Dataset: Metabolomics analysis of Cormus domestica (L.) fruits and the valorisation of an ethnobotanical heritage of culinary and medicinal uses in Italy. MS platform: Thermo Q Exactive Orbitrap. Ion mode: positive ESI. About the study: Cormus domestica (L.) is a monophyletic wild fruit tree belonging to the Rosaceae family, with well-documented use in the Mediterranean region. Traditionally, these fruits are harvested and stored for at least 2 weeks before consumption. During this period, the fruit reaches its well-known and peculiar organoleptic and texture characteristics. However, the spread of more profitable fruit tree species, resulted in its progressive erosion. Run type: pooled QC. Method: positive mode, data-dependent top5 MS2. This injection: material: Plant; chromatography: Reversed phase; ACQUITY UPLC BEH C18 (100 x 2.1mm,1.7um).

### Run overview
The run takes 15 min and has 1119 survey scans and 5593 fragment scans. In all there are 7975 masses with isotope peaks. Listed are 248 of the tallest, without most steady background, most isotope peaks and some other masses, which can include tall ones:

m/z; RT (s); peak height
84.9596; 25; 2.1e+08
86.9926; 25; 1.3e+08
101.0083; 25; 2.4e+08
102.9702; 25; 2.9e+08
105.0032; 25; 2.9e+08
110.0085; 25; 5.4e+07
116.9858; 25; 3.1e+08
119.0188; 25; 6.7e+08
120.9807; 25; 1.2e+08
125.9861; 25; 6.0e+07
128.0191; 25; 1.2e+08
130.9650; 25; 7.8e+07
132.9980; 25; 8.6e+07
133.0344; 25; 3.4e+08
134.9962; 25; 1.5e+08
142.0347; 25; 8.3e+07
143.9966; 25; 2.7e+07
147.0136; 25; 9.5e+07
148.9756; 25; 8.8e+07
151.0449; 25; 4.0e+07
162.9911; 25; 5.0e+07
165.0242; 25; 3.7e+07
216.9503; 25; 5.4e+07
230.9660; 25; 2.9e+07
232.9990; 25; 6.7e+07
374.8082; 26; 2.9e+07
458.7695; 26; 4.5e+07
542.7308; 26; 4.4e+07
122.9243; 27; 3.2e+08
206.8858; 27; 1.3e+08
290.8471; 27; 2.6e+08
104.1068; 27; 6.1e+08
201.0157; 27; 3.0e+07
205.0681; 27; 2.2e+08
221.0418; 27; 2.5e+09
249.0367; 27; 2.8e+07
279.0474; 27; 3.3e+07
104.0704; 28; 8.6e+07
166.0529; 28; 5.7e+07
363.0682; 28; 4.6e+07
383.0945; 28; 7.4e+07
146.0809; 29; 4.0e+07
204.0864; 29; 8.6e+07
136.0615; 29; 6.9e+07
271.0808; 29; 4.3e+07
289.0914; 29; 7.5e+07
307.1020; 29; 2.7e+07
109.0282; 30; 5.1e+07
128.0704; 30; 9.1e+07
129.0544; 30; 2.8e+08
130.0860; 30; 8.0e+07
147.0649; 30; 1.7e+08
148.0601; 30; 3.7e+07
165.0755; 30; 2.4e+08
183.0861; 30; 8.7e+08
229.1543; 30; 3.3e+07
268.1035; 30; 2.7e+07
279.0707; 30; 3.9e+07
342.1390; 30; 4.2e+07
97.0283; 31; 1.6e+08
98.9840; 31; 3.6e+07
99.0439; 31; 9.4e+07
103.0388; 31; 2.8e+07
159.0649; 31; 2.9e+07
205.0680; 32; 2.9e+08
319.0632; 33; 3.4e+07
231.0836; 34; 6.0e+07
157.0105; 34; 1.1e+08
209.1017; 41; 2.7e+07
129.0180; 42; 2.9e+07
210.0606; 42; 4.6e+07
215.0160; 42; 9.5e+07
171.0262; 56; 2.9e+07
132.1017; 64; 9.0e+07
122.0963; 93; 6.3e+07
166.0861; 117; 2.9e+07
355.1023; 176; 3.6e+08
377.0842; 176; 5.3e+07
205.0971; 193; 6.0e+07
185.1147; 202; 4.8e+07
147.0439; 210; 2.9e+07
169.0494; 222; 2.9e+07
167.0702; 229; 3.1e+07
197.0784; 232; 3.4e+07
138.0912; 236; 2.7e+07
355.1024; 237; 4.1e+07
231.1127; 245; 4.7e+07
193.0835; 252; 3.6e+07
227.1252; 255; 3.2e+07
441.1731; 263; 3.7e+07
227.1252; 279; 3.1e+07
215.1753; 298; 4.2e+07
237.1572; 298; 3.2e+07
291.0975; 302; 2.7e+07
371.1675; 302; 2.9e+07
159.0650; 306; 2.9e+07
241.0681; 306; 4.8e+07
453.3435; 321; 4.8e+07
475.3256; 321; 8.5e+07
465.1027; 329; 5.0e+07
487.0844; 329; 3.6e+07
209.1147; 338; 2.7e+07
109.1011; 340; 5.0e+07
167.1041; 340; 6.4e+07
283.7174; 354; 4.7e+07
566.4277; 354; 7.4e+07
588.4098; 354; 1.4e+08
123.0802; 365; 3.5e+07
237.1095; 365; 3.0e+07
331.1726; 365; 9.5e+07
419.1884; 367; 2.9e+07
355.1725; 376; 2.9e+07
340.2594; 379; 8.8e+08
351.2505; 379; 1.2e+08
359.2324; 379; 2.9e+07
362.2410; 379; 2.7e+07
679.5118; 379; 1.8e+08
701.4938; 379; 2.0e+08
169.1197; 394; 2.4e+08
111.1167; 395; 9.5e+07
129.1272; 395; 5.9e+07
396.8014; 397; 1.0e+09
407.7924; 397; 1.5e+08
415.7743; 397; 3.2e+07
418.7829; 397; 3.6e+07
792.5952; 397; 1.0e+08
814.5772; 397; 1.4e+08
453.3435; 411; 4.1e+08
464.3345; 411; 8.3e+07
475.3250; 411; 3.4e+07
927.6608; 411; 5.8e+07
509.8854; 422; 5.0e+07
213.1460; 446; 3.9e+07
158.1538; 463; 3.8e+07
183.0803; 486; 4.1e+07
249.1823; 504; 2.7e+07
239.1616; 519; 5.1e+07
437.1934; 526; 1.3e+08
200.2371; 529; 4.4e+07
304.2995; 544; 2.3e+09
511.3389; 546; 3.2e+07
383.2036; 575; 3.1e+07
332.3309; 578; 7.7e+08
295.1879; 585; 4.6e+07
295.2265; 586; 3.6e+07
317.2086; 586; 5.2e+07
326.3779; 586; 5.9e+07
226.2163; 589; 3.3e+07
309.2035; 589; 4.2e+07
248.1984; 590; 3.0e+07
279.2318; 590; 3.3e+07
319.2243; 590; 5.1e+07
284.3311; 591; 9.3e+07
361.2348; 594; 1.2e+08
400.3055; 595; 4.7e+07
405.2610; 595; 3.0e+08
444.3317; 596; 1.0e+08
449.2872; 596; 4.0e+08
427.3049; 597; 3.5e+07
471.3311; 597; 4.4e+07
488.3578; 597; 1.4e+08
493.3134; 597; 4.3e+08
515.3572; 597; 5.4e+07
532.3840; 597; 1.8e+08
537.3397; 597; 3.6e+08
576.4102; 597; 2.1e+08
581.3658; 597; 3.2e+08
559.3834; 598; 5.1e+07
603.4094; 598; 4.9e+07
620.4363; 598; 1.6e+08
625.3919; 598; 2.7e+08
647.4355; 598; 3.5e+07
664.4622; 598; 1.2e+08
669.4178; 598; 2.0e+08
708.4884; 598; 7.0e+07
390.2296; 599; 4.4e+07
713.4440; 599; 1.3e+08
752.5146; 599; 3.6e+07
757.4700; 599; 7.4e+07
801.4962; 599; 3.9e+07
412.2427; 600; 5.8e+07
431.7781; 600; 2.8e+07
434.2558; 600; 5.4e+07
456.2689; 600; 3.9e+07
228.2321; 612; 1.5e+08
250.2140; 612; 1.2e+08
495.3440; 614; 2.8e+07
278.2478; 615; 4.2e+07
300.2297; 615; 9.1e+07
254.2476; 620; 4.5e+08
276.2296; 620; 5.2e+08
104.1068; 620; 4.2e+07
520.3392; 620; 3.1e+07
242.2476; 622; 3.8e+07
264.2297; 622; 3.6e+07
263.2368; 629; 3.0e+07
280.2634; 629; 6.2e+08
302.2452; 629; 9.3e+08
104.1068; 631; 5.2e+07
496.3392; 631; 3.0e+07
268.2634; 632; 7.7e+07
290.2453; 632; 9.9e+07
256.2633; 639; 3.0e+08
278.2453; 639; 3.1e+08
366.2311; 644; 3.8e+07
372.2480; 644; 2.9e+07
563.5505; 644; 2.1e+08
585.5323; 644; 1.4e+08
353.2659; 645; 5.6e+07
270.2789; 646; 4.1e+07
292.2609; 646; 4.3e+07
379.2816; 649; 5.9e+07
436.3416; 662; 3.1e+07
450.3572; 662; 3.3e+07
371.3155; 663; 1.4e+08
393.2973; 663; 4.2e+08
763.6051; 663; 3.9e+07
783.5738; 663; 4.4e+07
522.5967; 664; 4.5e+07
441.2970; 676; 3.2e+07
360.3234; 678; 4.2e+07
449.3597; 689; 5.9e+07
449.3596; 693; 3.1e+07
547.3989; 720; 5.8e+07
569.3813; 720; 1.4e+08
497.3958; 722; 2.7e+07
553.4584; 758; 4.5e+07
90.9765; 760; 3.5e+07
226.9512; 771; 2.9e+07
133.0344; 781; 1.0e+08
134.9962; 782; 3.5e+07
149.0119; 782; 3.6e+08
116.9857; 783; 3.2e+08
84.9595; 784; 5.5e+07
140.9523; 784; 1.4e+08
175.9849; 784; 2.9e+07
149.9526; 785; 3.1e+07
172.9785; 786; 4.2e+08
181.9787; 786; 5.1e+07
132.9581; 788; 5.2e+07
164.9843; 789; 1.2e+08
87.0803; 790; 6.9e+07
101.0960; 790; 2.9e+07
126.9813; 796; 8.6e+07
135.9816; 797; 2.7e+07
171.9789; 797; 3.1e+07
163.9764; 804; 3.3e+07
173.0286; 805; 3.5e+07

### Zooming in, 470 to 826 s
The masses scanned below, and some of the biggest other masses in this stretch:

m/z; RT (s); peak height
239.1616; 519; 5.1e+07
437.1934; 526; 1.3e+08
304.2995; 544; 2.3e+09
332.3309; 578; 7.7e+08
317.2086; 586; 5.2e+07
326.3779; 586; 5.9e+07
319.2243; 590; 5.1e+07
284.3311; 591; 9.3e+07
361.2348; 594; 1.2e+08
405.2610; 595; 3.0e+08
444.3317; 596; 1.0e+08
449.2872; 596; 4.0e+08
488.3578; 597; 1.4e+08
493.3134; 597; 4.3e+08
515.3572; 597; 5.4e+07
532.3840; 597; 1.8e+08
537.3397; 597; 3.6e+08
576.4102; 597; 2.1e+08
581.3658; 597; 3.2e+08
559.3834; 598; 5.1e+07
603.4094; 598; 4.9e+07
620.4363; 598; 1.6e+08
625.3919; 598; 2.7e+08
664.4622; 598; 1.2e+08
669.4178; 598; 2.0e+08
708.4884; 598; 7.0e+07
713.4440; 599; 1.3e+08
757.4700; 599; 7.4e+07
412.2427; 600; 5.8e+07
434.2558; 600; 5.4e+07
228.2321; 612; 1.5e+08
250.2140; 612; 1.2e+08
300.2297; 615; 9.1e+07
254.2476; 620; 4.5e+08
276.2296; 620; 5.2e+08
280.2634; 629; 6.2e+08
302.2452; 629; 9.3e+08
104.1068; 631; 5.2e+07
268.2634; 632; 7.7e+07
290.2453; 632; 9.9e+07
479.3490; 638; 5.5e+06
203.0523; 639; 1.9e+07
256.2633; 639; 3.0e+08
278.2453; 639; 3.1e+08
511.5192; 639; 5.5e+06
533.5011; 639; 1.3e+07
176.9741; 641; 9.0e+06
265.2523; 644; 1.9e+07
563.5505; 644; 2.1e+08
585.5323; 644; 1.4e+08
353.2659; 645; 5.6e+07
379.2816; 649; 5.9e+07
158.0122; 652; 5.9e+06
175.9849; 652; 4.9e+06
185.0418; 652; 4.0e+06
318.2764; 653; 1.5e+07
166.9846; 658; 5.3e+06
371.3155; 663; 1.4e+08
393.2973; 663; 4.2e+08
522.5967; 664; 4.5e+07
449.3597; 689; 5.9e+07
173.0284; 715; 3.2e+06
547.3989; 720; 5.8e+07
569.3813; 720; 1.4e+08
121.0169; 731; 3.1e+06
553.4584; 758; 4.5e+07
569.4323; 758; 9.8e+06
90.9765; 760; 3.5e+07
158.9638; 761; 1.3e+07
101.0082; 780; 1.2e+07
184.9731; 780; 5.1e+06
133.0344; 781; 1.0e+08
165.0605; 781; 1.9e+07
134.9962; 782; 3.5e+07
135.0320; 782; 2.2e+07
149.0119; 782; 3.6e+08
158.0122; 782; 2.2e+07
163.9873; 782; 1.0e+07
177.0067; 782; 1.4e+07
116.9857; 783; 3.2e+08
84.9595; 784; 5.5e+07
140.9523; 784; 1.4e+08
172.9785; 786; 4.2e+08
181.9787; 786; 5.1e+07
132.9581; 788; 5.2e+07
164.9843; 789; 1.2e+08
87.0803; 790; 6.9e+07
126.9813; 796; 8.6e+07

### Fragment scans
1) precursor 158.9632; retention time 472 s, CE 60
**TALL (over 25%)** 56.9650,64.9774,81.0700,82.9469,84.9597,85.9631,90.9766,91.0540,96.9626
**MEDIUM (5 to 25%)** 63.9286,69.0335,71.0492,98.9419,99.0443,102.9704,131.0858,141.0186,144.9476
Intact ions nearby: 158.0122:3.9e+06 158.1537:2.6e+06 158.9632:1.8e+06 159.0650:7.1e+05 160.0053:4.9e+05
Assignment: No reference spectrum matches. No formula scored well. Mass differences fit C2H4O2 to 98.9419.

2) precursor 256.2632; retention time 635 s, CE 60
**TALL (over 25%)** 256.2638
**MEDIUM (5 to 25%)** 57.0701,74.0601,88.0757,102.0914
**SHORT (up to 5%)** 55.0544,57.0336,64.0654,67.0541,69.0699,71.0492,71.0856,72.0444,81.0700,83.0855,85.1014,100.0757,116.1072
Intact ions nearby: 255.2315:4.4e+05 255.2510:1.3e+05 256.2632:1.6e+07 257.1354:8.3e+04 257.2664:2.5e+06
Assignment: [M+H]+ of Palmitamide (C16H33NO); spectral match. CCCCCCCCCCCCCCCC(N)=O In shorthand, FA 16:0 amide. The spectrum does not place double bonds or branches.
Assigned peaks: 256.2638 C16H34NO+ (precursor); 116.1072 C6H14NO+; 102.0914 C5H12NO+; 100.0757 C5H10NO+; 88.0757 C4H10NO+; 85.1014 C6H13+; 83.0855 C6H11+; 81.0700 C6H9+; 74.0601 C3H8NO+; 71.0856 C5H11+; 71.0492 C4H7O+; 69.0699 C5H9+; 67.0541 C5H7+; 57.0701 C4H9+; 55.0544 C4H7+

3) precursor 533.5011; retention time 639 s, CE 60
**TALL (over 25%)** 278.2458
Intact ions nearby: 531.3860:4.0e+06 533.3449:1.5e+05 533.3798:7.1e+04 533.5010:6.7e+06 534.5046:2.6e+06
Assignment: Elutes with scan 2, and together they fit one molecule, C16H33NO, as [M+H]+ there and [2M+Na]+ here. The ion is then C32H66N2NaO2+.
Assigned peaks: 278.2458 C16H33NNaO+

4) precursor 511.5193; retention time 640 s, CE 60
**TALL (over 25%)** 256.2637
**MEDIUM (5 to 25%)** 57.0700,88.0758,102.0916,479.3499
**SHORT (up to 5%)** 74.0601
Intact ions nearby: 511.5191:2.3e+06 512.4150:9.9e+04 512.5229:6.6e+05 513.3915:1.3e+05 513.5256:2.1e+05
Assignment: Comes out with scan 2, and together they fit one molecule, C16H33NO, as [M+H]+ there and [2M+H]+ here. That would make the ion C32H67N2O2+.
Assigned peaks: 256.2637 C16H34NO+; 102.0916 C5H12NO+; 88.0758 C4H10NO+; 74.0601 C3H8NO+; 57.0700 C4H9+

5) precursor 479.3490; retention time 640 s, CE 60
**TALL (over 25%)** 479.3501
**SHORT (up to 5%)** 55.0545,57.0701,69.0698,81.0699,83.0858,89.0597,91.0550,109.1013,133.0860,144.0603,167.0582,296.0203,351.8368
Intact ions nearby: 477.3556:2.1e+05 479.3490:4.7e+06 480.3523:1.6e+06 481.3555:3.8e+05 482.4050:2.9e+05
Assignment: Likely formula C30H48O3 ([M+Na]+, ion C30H48NaO3+). This ion alone may not settle the call. (p = 0.89).
Assigned peaks: 479.3501 C30H48NaO3+ (precursor); 109.1013 C8H13+; 91.0550 C7H7+; 83.0858 C6H11+; 81.0699 C6H9+; 69.0698 C5H9+; 57.0701 C4H9+; 55.0545 C4H7+

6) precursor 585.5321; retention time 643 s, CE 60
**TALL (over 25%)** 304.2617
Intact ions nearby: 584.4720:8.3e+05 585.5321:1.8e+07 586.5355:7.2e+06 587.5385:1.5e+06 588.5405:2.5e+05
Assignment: Ion formula C36H70N2NaO2+; adduct and structure open. This ion alone may not settle the call. (p = 0.98).
Assigned peaks: 304.2617 C18H35NNaO+

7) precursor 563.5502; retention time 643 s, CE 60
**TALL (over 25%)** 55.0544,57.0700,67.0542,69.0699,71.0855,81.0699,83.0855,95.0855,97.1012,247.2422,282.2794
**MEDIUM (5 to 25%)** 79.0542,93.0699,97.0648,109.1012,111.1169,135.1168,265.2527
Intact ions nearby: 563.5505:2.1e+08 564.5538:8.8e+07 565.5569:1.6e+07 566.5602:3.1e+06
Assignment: Ion formula C36H71N2O2+; adduct and structure open. (p = 1.00).
Assigned peaks: 282.2794 C18H36NO+; 265.2527 C18H33O+; 247.2422 C18H31+; 135.1168 C10H15+; 111.1169 C8H15+; 109.1012 C8H13+; 97.1012 C7H13+; 97.0648 C6H9O+; 95.0855 C7H11+; 93.0699 C7H9+; 83.0855 C6H11+; 81.0699 C6H9+; 79.0542 C6H7+; 71.0855 C5H11+; 69.0699 C5H9+; 67.0542 C5H7+; 57.0700 C4H9+; 55.0544 C4H7+

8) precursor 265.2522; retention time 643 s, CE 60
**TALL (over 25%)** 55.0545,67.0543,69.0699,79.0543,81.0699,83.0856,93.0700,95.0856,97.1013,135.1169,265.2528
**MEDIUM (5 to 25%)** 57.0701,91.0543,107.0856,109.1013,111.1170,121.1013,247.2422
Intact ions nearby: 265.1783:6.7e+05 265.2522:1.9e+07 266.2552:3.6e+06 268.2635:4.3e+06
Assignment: Elutes with scan 7, which has this ion among its fragments, so it may be a piece broken off in the ion source. Going by this scan only: Ion formula C18H33O+; adduct and structure open. (p = 1.00).
Assigned peaks: 265.2528 C18H33O+ (precursor); 247.2422 C18H31+; 135.1169 C10H15+; 121.1013 C9H13+; 111.1170 C8H15+; 109.1013 C8H13+; 107.0856 C8H11+; 97.1013 C7H13+; 95.0856 C7H11+; 93.0700 C7H9+; 91.0543 C7H7+; 83.0856 C6H11+; 81.0699 C6H9+; 79.0543 C6H7+; 69.0699 C5H9+; 67.0543 C5H7+; 57.0701 C4H9+; 55.0545 C4H7+

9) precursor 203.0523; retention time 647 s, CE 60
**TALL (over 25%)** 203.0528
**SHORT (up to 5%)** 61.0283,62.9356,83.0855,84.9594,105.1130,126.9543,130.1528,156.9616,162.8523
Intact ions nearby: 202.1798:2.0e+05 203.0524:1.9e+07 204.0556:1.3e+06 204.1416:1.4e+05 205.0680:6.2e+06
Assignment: Likely inorganic or metal-containing ion. A better scan would help confirm this. (p = 0.78)

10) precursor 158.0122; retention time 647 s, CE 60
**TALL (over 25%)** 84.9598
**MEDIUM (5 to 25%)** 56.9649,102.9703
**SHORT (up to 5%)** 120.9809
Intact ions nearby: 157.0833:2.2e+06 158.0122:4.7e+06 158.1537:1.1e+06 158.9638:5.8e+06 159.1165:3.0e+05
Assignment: Likely inorganic or metal-containing ion. (p = 0.80)

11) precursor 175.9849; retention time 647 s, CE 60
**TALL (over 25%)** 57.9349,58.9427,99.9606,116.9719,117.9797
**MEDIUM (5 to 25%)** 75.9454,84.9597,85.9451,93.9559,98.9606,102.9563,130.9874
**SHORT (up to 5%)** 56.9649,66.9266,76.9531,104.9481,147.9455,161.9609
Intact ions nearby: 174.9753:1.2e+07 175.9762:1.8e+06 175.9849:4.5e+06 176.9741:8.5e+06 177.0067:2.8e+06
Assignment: Likely inorganic or metal-containing ion. (p = 0.80)

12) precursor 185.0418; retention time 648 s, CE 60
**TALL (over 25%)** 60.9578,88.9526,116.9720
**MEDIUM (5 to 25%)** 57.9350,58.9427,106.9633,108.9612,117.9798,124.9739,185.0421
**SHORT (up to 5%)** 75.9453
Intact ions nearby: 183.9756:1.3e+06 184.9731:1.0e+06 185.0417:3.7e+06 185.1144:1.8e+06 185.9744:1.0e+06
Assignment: Likely inorganic or metal-containing ion. (p = 0.80) The spectrum may be mixed.

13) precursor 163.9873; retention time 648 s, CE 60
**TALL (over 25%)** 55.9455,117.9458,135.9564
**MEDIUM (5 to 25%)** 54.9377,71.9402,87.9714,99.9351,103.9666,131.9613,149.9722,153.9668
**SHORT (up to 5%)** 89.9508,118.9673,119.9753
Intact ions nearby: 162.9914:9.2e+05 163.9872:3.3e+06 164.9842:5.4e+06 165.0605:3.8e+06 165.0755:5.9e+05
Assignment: Likely inorganic or metal-containing ion. (p = 0.80)

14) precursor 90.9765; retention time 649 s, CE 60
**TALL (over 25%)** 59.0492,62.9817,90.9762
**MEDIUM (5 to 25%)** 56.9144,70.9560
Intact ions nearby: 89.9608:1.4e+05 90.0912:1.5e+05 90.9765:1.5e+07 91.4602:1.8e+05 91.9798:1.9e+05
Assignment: Likely salt cluster ion. (p = 0.65)

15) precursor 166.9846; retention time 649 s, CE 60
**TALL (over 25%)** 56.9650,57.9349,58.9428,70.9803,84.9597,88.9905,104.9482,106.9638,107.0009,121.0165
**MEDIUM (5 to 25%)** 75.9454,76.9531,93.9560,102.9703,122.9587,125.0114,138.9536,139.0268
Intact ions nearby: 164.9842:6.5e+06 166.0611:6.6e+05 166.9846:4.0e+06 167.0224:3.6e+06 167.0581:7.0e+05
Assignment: Likely inorganic or metal-containing ion. (p = 0.80) The spectrum may be mixed.

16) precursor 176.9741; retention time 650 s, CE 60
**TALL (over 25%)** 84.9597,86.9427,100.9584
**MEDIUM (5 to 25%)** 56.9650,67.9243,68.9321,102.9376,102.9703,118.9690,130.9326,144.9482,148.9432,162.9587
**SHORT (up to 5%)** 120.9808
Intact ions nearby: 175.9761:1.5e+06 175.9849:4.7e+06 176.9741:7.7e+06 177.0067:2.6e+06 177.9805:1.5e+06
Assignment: Likely inorganic or metal-containing ion. (p = 0.80)

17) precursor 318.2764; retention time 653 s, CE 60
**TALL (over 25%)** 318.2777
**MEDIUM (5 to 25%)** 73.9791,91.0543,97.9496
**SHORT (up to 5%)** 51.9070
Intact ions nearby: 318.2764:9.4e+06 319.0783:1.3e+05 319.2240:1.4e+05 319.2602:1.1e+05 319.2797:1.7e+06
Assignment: Ion formula C19H37NNaO+; adduct and structure open. This ion alone may not settle the call. (p = 0.98).
Assigned peaks: 318.2777 C19H37NNaO+ (precursor); 91.0543 C7H7+

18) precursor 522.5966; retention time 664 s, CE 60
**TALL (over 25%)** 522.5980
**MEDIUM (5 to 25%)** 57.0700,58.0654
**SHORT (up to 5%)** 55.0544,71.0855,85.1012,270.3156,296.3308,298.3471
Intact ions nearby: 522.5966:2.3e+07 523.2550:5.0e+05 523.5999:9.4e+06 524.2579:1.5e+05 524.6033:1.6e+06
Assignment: Ion formula C36H76N+; adduct and structure open. (p = 1.00).
Assigned peaks: 522.5980 C36H76N+ (precursor); 298.3471 C20H44N+; 296.3308 C20H42N+; 270.3156 C18H40N+; 85.1012 C6H13+; 71.0855 C5H11+; 58.0654 C3H8N+; 57.0700 C4H9+; 55.0544 C4H7+

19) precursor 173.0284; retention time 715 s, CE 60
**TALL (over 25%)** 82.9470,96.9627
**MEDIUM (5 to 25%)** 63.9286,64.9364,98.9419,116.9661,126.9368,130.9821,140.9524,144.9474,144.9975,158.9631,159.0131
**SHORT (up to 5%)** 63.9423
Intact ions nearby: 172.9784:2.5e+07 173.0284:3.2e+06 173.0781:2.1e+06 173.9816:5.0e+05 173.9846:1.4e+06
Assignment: Likely inorganic or metal-containing ion. (p = 0.80) The spectrum may be mixed.

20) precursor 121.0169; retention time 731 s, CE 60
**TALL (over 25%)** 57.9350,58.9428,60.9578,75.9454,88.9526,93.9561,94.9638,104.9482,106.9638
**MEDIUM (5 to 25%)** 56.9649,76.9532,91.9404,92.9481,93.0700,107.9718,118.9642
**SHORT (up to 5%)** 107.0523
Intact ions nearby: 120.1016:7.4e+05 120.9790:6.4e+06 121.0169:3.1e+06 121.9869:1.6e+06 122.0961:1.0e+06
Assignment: Likely inorganic or metal-containing ion. (p = 0.80) The spectrum may be mixed.

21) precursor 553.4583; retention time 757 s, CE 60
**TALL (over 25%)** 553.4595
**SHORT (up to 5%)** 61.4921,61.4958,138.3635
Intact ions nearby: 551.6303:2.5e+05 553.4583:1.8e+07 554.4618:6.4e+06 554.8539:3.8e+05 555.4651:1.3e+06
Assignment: Ion formula C35H62NaO3+; adduct and structure open. This ion alone may not settle the call.

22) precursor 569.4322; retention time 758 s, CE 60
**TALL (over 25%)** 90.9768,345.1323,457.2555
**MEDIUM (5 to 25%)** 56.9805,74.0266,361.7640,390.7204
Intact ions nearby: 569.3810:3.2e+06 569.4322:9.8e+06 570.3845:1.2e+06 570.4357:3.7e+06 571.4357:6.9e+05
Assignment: Ion formula C35H62KO3+; adduct and structure open. This ion alone may not settle the call. Much of the strong signal is not assigned to this ion.

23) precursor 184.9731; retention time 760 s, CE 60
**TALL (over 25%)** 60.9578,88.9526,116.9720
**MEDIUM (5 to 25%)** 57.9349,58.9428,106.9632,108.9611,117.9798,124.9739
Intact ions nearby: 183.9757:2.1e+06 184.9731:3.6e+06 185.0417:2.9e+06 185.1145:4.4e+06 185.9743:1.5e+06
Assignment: Likely inorganic or metal-containing ion. (p = 0.80) The spectrum may be mixed.

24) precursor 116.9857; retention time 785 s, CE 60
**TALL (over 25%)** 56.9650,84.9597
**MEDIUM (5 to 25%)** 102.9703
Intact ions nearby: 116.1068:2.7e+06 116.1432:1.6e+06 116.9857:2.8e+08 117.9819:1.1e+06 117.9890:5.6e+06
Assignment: Likely inorganic or metal-containing ion. (p = 0.80)

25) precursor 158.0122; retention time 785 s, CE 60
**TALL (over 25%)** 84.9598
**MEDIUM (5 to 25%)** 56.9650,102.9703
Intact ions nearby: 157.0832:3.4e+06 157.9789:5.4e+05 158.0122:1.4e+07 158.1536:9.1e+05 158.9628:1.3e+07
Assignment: Probably not a sample metabolite as such: calcium adduct ion, CaC4H8NO3+. (p = 0.67)

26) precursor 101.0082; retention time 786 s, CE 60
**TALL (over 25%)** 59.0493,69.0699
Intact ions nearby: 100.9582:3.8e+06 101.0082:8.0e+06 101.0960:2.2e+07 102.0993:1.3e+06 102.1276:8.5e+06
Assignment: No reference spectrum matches. No formula scored well. The spectrum may be mixed.

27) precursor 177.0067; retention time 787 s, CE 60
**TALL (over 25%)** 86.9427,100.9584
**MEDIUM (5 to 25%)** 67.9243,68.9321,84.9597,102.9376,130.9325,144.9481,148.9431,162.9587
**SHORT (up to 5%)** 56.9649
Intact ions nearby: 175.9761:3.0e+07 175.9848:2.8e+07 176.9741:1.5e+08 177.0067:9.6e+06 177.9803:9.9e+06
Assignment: Likely inorganic or metal-containing ion. (p = 0.80) The spectrum may be mixed.

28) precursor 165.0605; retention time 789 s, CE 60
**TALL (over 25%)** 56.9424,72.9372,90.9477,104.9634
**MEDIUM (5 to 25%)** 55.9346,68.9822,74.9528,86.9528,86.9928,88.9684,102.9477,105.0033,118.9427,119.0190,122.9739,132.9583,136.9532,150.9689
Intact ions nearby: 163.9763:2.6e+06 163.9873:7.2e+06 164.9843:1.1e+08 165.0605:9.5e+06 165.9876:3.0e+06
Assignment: Probably not a sample metabolite as such: magnesium adduct ion, MgC4H13O5+. A better scan would help confirm this. (p = 0.81) The spectrum may be mixed.

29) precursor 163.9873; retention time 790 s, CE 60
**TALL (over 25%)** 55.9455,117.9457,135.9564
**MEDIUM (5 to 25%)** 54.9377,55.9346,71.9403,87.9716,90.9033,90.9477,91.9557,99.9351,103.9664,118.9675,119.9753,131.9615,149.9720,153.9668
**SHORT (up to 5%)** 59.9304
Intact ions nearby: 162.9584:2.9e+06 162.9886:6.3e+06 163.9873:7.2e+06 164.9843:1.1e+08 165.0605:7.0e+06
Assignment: Likely inorganic or metal-containing ion. (p = 0.80)

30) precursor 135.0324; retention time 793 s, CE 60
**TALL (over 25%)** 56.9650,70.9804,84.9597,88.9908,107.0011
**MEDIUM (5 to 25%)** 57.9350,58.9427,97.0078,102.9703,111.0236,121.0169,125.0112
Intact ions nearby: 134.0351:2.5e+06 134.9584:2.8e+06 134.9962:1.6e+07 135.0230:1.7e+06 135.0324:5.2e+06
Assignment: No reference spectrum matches. No formula scored well. Mass differences fit C2H4 to 107.0011, C2H6O to 88.9908. The spectrum may be mixed.

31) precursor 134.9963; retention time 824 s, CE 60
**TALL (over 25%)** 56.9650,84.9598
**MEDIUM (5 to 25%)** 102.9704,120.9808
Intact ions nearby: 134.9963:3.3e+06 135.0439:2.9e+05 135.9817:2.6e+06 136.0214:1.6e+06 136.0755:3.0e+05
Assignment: Probably not a sample metabolite as such: calcium adduct ion, CaC2H7O4+. (p = 0.78)

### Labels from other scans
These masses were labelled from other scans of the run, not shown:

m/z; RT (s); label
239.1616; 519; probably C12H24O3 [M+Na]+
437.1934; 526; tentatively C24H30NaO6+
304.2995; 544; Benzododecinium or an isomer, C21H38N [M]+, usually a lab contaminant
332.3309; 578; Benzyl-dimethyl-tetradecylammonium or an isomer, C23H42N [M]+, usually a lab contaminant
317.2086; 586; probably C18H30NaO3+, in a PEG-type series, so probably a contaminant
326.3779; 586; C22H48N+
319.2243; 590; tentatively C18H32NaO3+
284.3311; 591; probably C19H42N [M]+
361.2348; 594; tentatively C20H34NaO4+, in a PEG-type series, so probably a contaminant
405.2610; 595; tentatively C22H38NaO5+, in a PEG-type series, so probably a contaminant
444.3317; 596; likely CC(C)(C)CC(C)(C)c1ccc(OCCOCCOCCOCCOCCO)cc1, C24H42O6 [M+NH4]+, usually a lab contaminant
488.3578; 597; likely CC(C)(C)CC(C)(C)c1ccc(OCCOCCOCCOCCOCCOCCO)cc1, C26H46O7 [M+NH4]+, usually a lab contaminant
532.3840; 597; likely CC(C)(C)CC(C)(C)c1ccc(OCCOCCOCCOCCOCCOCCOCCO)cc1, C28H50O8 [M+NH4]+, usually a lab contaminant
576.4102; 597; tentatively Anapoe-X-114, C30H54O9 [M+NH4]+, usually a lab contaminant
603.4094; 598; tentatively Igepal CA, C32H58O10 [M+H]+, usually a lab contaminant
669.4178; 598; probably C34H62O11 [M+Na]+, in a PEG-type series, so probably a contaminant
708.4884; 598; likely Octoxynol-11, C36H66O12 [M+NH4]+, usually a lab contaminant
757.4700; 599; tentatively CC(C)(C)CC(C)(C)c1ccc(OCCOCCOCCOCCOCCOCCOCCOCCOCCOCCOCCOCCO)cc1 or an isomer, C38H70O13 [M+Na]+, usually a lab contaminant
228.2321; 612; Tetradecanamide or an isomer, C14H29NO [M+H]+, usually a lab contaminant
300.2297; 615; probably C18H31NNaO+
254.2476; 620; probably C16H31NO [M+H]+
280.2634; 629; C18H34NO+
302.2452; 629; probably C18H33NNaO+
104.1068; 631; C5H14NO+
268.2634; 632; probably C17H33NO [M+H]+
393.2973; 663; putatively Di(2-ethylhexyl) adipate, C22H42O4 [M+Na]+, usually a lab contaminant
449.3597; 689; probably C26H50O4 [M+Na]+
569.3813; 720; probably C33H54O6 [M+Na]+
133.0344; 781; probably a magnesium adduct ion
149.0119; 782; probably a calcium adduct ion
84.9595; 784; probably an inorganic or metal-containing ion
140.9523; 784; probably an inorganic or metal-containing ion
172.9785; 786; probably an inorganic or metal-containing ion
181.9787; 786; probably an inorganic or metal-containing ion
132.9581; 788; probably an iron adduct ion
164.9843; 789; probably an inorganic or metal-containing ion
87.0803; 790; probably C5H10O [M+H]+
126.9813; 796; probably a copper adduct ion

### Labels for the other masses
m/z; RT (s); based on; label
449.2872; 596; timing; probably [M+Na]+ of the molecule that gives 444.3317 (likely CC(C)(C)CC(C)(C)c1ccc(OCCOCCOCCOCCOCCO)cc1), usually a lab contaminant
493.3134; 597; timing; probably [M+Na]+ of the molecule that gives 488.3578 (C26H46O7), usually a lab contaminant
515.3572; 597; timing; probably [M+H]+ of the molecule that gives 532.3840 (C28H50O8), usually a lab contaminant
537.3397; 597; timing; probably [M+Na]+ of the molecule that gives 532.3840 (C28H50O8), usually a lab contaminant
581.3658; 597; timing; probably [M+Na]+ of the molecule that gives 576.4102 (tentatively Anapoe-X-114), usually a lab contaminant
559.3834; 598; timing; probably [M+H]+ of the molecule that gives 576.4102 (tentatively Anapoe-X-114), usually a lab contaminant
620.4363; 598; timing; probably [M+NH4]+ of the molecule that gives 603.4094 (tentatively Igepal CA), usually a lab contaminant
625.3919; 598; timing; probably [M+Na]+ of the molecule that gives 603.4094 (tentatively Igepal CA), usually a lab contaminant
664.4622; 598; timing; probably [M+NH4]+ of the molecule that gives 669.4178 (C34H62O11), in a PEG-type series, so probably a contaminant
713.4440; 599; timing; probably [M+Na]+ of the molecule that gives 708.4884 (likely Octoxynol-11), usually a lab contaminant
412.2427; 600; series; likely a PEG-type polymer or detergent, in a series 44.026 Da apart in neutral mass
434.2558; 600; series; likely a PEG-type polymer or detergent, in a series 44.026 Da apart in neutral mass
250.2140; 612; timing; probably [M+Na]+ of the molecule that gives 228.2321 (Tetradecanamide or an isomer), usually a lab contaminant
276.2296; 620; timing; probably [M+Na]+ of the molecule that gives 254.2476 (C16H31NO)
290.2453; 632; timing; probably [M+Na]+ of the molecule that gives 268.2634 (C17H33NO)
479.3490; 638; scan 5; probably C30H48O3 [M+Na]+
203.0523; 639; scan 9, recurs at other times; probably an inorganic or metal-containing ion (perhaps background, or a peak's tail)
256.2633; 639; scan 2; putatively Palmitamide or an isomer, C16H33NO [M+H]+, usually a lab contaminant
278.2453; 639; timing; probably [M+Na]+ of the molecule that gives 256.2633 (putatively Palmitamide or an isomer), usually a lab contaminant
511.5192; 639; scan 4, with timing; probably [2M+H]+ of the molecule that gives 256.2633 (putatively Palmitamide or an isomer), usually a lab contaminant
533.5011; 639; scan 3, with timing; probably [2M+Na]+ of the molecule that gives 256.2633 (putatively Palmitamide or an isomer), usually a lab contaminant
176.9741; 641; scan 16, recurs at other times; probably an inorganic or metal-containing ion (perhaps background, or a peak's tail)
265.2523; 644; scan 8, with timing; C18H33O+, probably an in-source fragment of the molecule that gives 563.5505 (C36H71N2O2+)
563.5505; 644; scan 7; C36H71N2O2+
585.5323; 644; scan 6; probably C36H70N2NaO2+
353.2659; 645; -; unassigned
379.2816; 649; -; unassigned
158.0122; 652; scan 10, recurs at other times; probably an inorganic or metal-containing ion (perhaps background, or a peak's tail)
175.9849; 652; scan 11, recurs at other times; probably an inorganic or metal-containing ion (perhaps background, or a peak's tail)
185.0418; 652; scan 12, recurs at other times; probably an inorganic or metal-containing ion (perhaps background, or a peak's tail)
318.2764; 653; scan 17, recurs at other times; probably C19H37NNaO+ (perhaps background, or a peak's tail)
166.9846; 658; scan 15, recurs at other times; probably an inorganic or metal-containing ion (perhaps background, or a peak's tail)
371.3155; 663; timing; probably [M+H]+ of the molecule that gives 393.2973 (putatively Di(2-ethylhexyl) adipate), usually a lab contaminant
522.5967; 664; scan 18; C36H76N+
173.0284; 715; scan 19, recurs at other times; probably an inorganic or metal-containing ion (perhaps background, or a peak's tail)
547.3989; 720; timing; probably [M+H]+ of the molecule that gives 569.3813 (C33H54O6)
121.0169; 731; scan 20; probably an inorganic or metal-containing ion
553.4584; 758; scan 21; probably C35H62NaO3+
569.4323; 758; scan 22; probably C35H62KO3+ (the spectrum may be mixed)
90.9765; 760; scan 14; probably a salt cluster ion
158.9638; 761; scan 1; unassigned
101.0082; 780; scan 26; unassigned
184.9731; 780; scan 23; probably an inorganic or metal-containing ion
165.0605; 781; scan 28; probably a magnesium adduct ion
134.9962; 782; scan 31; probably a calcium adduct ion
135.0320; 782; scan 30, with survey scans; probably an isotope peak of 133.0344
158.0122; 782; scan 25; probably a calcium adduct ion
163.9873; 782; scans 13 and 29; probably an inorganic or metal-containing ion
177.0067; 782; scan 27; probably an inorganic or metal-containing ion
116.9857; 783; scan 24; probably an inorganic or metal-containing ion

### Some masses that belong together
- At 596 s, 2 masses probably come from one molecule, likely CC(C)(C)CC(C)(C)c1ccc(OCCOCCOCCOCCOCCO)cc1 (C24H42O6), usually a lab contaminant: 444.3317 [M+NH4]+ and 449.2872 [M+Na]+.
- At 597 s, 2 masses probably come from one molecule, likely CC(C)(C)CC(C)(C)c1ccc(OCCOCCOCCOCCOCCOCCO)cc1 (C26H46O7), usually a lab contaminant: 488.3578 [M+NH4]+ and 493.3134 [M+Na]+.
- At 597 s, 3 masses probably come from one molecule, likely CC(C)(C)CC(C)(C)c1ccc(OCCOCCOCCOCCOCCOCCOCCO)cc1 (C28H50O8), usually a lab contaminant: 532.3840 [M+NH4]+, 515.3572 [M+H]+ and 537.3397 [M+Na]+.
- At 597 s, 3 masses probably come from one molecule, tentatively Anapoe-X-114 (C30H54O9), usually a lab contaminant: 576.4102 [M+NH4]+, 559.3834 [M+H]+ and 581.3658 [M+Na]+.
- At 598 s, 2 masses probably come from one molecule, likely Octoxynol-11 (C36H66O12), usually a lab contaminant: 708.4884 [M+NH4]+ and 713.4440 [M+Na]+.
- At 598 s, 3 masses probably come from one molecule, tentatively Igepal CA (C32H58O10), usually a lab contaminant: 603.4094 [M+H]+, 625.3919 [M+Na]+ and 620.4363 [M+NH4]+.
- At 598 s, 2 masses probably come from one molecule, C34H62O11, in a PEG-type series, so probably a contaminant: 669.4178 [M+Na]+ and 664.4622 [M+NH4]+.
- At 612 s, 2 masses probably come from one molecule, Tetradecanamide or an isomer (C14H29NO), usually a lab contaminant: 228.2321 [M+H]+ and 250.2140 [M+Na]+.
- At 620 s, 2 masses probably come from one molecule, C16H31NO: 254.2476 [M+H]+ and 276.2296 [M+Na]+.
- At 632 s, 2 masses probably come from one molecule, C17H33NO: 268.2634 [M+H]+ and 290.2453 [M+Na]+.
- At 639 s, 4 masses probably come from one molecule, putatively Palmitamide or an isomer (C16H33NO), usually a lab contaminant: 256.2633 [M+H]+, 278.2453 [M+Na]+, 511.5192 [2M+H]+ and 533.5011 [2M+Na]+.
- At 663 s, 2 masses probably come from one molecule, putatively Di(2-ethylhexyl) adipate (C22H42O4), usually a lab contaminant: 393.2973 [M+Na]+ and 371.3155 [M+H]+.
- At 720 s, 2 masses probably come from one molecule, C33H54O6: 569.3813 [M+Na]+ and 547.3989 [M+H]+.